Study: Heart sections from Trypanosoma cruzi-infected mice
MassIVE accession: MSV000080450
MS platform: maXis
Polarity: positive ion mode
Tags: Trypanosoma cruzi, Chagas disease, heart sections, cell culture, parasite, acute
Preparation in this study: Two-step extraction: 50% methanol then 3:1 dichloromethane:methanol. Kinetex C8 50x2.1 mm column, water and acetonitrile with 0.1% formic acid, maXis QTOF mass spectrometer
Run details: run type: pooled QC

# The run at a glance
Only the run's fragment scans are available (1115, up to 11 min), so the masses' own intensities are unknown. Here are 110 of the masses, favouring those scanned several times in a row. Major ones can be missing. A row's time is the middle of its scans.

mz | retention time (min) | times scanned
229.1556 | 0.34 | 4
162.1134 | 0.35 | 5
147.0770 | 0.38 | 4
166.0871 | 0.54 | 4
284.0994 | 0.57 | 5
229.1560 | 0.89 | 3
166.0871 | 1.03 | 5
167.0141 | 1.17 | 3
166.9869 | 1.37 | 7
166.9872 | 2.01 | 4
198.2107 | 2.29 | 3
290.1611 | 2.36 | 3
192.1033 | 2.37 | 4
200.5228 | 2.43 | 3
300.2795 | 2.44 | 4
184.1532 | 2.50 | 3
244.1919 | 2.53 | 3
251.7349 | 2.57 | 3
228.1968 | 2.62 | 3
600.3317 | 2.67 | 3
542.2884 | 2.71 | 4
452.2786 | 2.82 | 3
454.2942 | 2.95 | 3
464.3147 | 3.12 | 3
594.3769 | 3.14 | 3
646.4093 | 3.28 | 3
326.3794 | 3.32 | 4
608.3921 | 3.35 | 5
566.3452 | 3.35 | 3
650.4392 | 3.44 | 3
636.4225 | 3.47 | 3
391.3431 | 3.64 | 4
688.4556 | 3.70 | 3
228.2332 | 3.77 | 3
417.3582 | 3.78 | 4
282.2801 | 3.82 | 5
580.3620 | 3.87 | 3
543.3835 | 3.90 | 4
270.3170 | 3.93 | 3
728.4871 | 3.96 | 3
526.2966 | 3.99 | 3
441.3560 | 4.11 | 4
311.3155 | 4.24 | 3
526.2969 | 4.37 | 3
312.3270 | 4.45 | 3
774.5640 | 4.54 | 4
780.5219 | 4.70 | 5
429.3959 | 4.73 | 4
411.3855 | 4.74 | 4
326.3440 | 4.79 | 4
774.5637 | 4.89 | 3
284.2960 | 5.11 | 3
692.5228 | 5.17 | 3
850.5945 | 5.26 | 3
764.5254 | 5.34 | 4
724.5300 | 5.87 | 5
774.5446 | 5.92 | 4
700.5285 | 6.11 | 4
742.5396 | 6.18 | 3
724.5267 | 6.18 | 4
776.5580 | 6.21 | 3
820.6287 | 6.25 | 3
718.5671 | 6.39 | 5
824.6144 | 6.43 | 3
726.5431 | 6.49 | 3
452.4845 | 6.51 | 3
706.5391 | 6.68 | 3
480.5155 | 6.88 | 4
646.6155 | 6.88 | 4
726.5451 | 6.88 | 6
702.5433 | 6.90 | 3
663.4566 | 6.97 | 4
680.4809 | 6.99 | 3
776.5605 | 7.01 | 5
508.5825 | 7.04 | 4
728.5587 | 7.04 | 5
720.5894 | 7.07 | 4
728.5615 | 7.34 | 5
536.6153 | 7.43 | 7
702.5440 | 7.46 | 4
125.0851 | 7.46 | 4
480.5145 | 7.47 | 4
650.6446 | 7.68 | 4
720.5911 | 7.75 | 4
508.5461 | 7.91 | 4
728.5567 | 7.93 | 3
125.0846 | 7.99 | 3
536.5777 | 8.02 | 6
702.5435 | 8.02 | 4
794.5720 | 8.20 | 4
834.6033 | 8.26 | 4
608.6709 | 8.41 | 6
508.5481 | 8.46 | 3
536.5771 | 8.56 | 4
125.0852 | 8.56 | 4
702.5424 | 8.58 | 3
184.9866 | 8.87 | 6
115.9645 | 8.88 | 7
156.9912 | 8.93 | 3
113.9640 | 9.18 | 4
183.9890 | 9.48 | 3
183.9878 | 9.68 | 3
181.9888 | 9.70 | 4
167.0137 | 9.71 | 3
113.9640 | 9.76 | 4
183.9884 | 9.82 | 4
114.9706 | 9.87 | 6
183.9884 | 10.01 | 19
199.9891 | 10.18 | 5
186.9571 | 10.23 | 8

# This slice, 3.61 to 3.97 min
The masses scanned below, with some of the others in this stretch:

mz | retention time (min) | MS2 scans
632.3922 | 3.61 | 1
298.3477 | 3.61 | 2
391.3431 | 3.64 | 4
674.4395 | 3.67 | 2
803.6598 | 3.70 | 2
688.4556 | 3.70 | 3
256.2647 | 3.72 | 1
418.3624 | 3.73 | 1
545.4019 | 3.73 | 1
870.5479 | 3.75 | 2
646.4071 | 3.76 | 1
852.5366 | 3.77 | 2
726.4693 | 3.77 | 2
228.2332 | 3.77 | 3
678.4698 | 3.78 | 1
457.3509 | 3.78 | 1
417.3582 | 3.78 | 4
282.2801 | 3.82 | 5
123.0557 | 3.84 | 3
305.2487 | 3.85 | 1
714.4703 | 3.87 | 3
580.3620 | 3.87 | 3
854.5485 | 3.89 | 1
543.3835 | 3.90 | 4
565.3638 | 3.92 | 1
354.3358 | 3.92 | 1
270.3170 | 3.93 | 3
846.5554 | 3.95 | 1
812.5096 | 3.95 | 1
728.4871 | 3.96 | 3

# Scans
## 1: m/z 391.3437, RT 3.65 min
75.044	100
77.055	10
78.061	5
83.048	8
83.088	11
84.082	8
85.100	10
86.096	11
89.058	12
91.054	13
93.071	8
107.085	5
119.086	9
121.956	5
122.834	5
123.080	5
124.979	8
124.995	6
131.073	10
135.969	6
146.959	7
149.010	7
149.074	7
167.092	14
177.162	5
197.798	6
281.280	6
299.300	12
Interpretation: Fragments with one fitting formula: 93.071 C7H9+, 86.096 C5H12N+, 85.100 C6H13+, 84.082 C5H10N+, 75.044 C3H7O2+.

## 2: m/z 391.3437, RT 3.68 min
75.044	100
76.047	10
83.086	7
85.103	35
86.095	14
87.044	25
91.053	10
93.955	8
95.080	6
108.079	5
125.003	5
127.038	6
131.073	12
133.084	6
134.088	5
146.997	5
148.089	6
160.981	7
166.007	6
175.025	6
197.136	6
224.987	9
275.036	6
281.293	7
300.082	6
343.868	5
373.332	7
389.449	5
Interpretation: Fragments with one fitting formula: 87.044 C4H7O2+, 86.095 C5H12N+, 85.103 C6H13+, 83.086 C6H11+, 75.044 C3H7O2+. Ranked ion formulas (unconfirmed): C23H43N4O+ 0.12.

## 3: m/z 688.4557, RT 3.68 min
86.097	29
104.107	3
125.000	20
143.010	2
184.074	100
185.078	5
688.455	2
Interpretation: Tentative composition C36H67NO9P+.
Fragment ions:
  688.455 precursor
  86.097 C5H12N+

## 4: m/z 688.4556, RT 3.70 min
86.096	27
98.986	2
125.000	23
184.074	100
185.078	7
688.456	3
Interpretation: Tentative composition C36H67NO9P+.
Fragment ions:
  688.456 precursor
  86.096 C5H12N+

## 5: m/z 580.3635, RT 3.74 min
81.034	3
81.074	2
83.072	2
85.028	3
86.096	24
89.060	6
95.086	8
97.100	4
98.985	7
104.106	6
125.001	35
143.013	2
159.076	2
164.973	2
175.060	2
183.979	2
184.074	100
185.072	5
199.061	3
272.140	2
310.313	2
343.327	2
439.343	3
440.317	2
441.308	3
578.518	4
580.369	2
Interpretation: Likely formula C28H54NO9P ([M+H]+, ion C28H55NO9P+). Likely class: Glycerophospholipids. This scan alone may not settle the call.
Fragment ions:
  580.369 precursor
  104.106 C5H14NO+
  98.985 H4O4P+
  95.086 C7H11+
  89.060 C4H9O2+
  86.096 C5H12N+

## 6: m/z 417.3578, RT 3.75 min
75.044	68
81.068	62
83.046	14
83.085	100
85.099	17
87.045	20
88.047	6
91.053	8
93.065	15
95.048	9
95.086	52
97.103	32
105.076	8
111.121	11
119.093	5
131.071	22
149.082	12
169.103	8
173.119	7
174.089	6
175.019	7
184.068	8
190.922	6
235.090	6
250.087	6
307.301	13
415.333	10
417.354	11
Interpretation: Likely formula C24H48O5 ([M+H]+, ion C24H49O5+). Likely class: Glycerolipids.
Chance of each structure for C24H48O5 [M+H]+:
  CCCCCCCCC=CCCCCCCCCOCC(O)COCC(O)CO (52%)
  CCCCCCCCC=CCCCCCCCCOC(CO)COCC(O)CO (5%)
  none of these (43%)
Fragment ions:
  417.354 precursor
  307.301 C21H39O+
  173.119 C9H17O3+
  149.082 C6H13O4+
  131.071 C6H11O3+
  95.086 C7H11+
  95.048 C6H7O+
  91.053 C7H7+
  87.045 C4H7O2+
  83.085 C6H11+
  81.068 C6H9+
  75.044 C3H7O2+

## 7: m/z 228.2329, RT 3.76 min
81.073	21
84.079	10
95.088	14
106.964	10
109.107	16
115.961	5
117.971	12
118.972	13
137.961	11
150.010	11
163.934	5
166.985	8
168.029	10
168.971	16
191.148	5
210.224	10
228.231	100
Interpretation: Tentative composition C14H30NO+. This scan alone may not settle the call. Some main peaks are unassigned, so the spectrum may be mixed.

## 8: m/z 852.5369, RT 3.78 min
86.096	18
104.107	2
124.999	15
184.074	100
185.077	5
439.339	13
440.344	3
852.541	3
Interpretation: Tentative composition C46H79NO11P+. This scan alone may not settle the call.
Fragment ions:
  852.541 precursor
  86.096 C5H12N+

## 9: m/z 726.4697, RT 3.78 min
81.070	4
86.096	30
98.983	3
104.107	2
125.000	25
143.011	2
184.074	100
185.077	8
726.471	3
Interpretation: Tentative composition C39H69NO9P+. Another ion of the same compound would help confirm this.
Fragment ions:
  726.471 precursor
  86.096 C5H12N+

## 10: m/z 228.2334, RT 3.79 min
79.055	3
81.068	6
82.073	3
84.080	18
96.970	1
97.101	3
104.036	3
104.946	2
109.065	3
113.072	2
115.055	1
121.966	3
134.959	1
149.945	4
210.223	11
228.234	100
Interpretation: Tentative composition C14H30NO+.
Fragment ions:
  228.234 precursor
  210.223 C14H28N+ loss of H2O
  97.101 C7H13+ loss of C7H17NO
  84.080 C5H10N+ loss of C9H20O
  81.068 C6H9+
  79.055 C6H7+

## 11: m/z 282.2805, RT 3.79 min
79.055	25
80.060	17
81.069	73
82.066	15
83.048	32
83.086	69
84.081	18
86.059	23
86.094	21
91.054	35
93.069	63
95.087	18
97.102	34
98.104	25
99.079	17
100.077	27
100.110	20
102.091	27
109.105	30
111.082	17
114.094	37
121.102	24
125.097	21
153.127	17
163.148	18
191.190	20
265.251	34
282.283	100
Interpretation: Ion formula C18H36NO+; adduct and structure open.
Fragment ions:
  265.251 C18H33O+ loss of NH3
  153.127 C10H17O+ loss of C8H19N
  125.097 C8H13O+ loss of C10H23N
  121.102 C9H13+
  111.082 C7H11O+ loss of C11H25N
  102.091 C5H12NO+ loss of C13H24
  100.110 C6H14N+ loss of C12H22O
  100.077 C5H10NO+ loss of C13H26
  97.102 C7H13+ loss of C11H23NO
  95.087 C7H11+ loss of C11H25NO
  93.069 C7H9+
  91.054 C7H7+
  86.059 C4H8NO+ loss of C14H28
  84.081 C5H10N+ loss of C13H26O
  83.086 C6H11+ loss of C12H25NO
  83.048 C5H7O+ loss of C13H29N
  82.066 C5H8N+
  81.069 C6H9+
  79.055 C6H7+

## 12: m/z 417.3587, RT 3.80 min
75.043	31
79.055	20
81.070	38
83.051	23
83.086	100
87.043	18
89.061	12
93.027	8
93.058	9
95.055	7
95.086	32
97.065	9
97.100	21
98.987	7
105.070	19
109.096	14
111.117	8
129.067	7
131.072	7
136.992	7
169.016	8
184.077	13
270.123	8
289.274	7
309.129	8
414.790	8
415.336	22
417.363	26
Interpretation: Likely formula C24H48O5 ([M+H]+, ion C24H49O5+). This scan alone may not settle the call.
Chance of each structure for C24H48O5 [M+H]+:
  CCCCCCCCC=CCCCCCCCCOCC(O)COCC(O)CO (42%)
  CCCCCCCCC=CCCCCCCCCOC(CO)COCC(O)CO (4%)
  none of these (54%)
Fragment ions:
  417.363 precursor
  289.274 C17H37O3+ loss of C7H12O2
  111.117 C8H15+
  105.070 C8H9+
  97.100 C7H13+
  97.065 C6H9O+
  95.086 C7H11+
  87.043 C4H7O2+
  83.086 C6H11+
  81.070 C6H9+
  79.055 C6H7+
  75.043 C3H7O2+

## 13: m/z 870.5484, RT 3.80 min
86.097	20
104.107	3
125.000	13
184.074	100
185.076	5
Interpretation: Tentative composition C46H81NO12P+.
Chance of each structure:
  CCCCCC(O)C=CC1C(=O)CC(O)C1CCCCCCC(=O)OC(COC(=O)CCCCCCCCc1oc(CCC)c(C)c1C)COP(=O)(O)OCC[N+](C)(C)C as [M+H]+ (15%)
  CCCCCC(O)C=CC1C(=O)CC(O)C1CCCCCCC(=O)OCC(COP(=O)(O)OCC[N+](C)(C)C)OC(=O)CCCCCCCCc1oc(CCC)c(C)c1C as [M+H]+ (8%)
  CCC=CCC(C=CC1C2CC(OO2)C1CC=CCCCC(=O)OC(COC(=O)CCCCCCCC=CCCCCCCCC)COP(=O)([O-])OCC[N+](C)(C)C)OO as [M+H]+ (3%)
  none of these (74%)
Fragment ions:
  86.097 C5H12N+

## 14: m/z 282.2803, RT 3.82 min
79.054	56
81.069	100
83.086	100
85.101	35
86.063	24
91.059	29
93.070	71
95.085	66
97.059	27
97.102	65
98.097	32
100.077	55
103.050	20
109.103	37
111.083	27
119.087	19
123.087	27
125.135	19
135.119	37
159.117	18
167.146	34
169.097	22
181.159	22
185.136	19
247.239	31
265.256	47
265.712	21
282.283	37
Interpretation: Tentative composition C18H36NO+.
Fragment ions:
  282.283 precursor
  265.256 C18H33O+ loss of NH3
  181.159 C12H21O+ loss of C6H15N
  119.087 C9H11+
  100.077 C5H10NO+ loss of C13H26
  98.097 C6H12N+ loss of C12H24O
  97.102 C7H13+ loss of C11H23NO
  95.085 C7H11+ loss of C11H25NO
  93.070 C7H9+
  85.101 C6H13+ loss of C12H23NO
  83.086 C6H11+ loss of C12H25NO
  81.069 C6H9+
  79.054 C6H7+

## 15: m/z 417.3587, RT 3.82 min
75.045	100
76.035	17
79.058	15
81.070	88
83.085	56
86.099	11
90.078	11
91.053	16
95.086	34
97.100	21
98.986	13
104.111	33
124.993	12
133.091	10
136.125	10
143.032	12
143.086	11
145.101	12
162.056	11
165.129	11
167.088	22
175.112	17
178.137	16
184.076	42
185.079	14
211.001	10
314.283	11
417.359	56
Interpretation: Fragments with one fitting formula: 97.100 C7H13+, 83.085 C6H11+, 75.045 C3H7O2+.

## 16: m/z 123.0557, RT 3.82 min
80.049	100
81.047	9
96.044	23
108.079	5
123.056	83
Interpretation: Likely formula C6H6N2O ([M+H]+, ion C6H7N2O+). This scan alone may not settle the call.
Fragment ions:
  123.056 precursor
  96.044 C5H6NO+ loss of HCN
  80.049 C5H6N+ loss of HNCO

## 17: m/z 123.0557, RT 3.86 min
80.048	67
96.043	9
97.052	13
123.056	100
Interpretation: Tentatively Nicotinamide, NC(=O)c1cccnc1 or a related isomer (C6H6N2O, [M+H]+).
Chance of each structure for C6H6N2O [M+H]+:
  Nicotinamide, NC(=O)c1cccnc1 (43%)
  Isonicotinamide, NC(=O)c1ccncc1 (4%)
  none of these (53%)
Fragment ions:
  123.056 precursor
  96.043 C5H6NO+ loss of HCN
  80.048 C5H6N+ loss of HNCO

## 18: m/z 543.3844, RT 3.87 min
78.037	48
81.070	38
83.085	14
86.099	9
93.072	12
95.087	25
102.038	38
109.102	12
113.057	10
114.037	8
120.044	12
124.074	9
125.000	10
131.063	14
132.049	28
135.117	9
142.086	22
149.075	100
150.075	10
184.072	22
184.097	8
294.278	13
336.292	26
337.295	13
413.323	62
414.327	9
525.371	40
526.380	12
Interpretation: Tentative composition C29H55N2O5S+.
Fragment ions:
  525.371 C29H53N2O4S+ loss of H2O
  336.292 C21H38NO2+
  294.278 C19H36NO+
  184.097 C9H14NO3+
  149.075 C5H13N2OS+
  142.086 C7H12NO2+
  135.117 C10H15+
  132.049 C5H10NOS+
  131.063 C5H11N2S+
  120.044 C7H6NO+
  114.037 C5H8NS+
  109.102 C8H13+
  102.038 C4H8NS+
  95.087 C7H11+
  93.072 C7H9+
  83.085 C6H11+
  81.070 C6H9+
  78.037 C2H8NS+

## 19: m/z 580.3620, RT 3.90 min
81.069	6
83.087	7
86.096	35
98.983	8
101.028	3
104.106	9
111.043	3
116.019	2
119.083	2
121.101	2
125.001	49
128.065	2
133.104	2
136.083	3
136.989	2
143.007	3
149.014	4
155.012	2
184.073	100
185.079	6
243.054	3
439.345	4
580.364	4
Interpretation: Likely formula C28H54NO9P ([M+H]+, ion C28H55NO9P+).
Fragment ions:
  580.364 precursor
  104.106 C5H14NO+
  98.983 H4O4P+
  86.096 C5H12N+
  83.087 C6H11+
  81.069 C6H9+

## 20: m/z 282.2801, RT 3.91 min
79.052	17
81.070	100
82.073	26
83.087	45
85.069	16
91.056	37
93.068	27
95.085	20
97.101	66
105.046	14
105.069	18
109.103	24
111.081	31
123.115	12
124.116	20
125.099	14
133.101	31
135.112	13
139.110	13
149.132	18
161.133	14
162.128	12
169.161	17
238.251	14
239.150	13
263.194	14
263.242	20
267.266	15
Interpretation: Tentative composition C18H36NO+.
Fragment ions:
  238.251 C16H32N+ loss of C2H4O
  169.161 C11H21O+ loss of C7H15N
  149.132 C11H17+
  139.110 C9H15O+ loss of C9H21N
  133.101 C10H13+
  111.081 C7H11O+ loss of C11H25N
  109.103 C8H13+ loss of C10H23NO
  105.069 C8H9+
  97.101 C7H13+ loss of C11H23NO
  95.085 C7H11+ loss of C11H25NO
  93.068 C7H9+
  91.056 C7H7+
  83.087 C6H11+ loss of C12H25NO
  81.070 C6H9+

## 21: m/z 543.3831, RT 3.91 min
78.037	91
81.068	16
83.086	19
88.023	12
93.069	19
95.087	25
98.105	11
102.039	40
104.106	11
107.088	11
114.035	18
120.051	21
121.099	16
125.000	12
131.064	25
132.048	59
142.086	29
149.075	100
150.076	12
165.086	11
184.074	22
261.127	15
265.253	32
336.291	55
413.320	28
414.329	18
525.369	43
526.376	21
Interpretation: Likely formula C29H54N2O5S ([M+H]+, ion C29H55N2O5S+).
Chance of each structure for C29H54N2O5S [M+H]+:
  CCCCCCCCC=CCCCCCCCC(=O)SCCNC(=O)CCNC(=O)C(O)C(C)(C)CO (in silico) (11%)
  none of these (89%)
Fragment ions:
  525.369 C29H53N2O4S+ loss of H2O
  336.291 C21H38NO2+
  265.253 C18H33O+
  165.086 C5H13N2O4+
  150.076 C5H12NO4+
  149.075 C5H13N2OS+
  142.086 C7H12NO2+
  132.048 C5H10NOS+
  131.064 C5H11N2S+
  121.099 C4H13N2O2+
  107.088 C8H11+
  104.106 C5H14NO+
  102.039 C4H8NS+
  95.087 C7H11+
  93.069 C7H9+
  88.023 C3H6NS+
  83.086 C6H11+
  81.068 C6H9+
  78.037 C2H8NS+

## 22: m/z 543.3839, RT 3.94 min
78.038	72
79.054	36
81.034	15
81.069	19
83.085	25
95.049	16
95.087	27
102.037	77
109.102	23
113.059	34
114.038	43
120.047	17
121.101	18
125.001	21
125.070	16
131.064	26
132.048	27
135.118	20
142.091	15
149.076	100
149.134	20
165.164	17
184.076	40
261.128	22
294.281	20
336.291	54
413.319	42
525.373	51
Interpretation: Neutral losses: H2O to 525.373. Fragments with one fitting formula: 149.134 C11H17+, 135.118 C10H15+, 109.102 C8H13+, 95.087 C7H11+, 83.085 C6H11+. Ranked ion formulas (unconfirmed): C29H55N2O5S+ 0.40.

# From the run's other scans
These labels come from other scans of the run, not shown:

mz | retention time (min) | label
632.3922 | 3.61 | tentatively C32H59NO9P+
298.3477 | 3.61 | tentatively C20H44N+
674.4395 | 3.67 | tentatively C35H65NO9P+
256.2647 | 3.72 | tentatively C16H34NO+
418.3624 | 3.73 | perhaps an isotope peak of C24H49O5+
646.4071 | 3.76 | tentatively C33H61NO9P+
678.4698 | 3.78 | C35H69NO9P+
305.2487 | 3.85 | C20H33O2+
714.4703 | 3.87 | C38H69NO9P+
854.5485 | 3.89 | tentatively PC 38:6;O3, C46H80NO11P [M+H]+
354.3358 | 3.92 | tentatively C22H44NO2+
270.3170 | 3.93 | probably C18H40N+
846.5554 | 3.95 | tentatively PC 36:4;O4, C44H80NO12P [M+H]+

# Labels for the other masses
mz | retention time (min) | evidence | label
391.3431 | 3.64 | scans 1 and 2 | unknown
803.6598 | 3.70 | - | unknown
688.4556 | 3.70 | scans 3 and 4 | tentatively C36H67NO9P+
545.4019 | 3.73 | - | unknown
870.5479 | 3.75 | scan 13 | tentatively C46H81NO12P+
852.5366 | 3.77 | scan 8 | tentatively C46H79NO11P+
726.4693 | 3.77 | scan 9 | tentatively C39H69NO9P+
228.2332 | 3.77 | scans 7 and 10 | tentatively C14H30NO+ (the spectrum may be mixed)
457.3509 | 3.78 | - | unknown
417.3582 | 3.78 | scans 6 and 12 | probably C24H48O5 [M+H]+
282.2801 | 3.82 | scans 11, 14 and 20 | C18H36NO+
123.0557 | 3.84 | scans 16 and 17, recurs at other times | tentatively Nicotinamide or an isomer, C6H6N2O [M+H]+ (perhaps background, or a peak's tail)
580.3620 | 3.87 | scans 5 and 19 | probably C28H54NO9P [M+H]+
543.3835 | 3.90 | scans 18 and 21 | probably C29H54N2O5S [M+H]+
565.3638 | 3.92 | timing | probably [M+Na]+ of the molecule that gives 543.3835 (C29H54N2O5S)
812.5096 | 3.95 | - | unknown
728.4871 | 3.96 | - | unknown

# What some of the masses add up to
- At 3.90 min, 2 masses probably come from one molecule, C29H54N2O5S: 543.3835 [M+H]+ and 565.3638 [M+Na]+.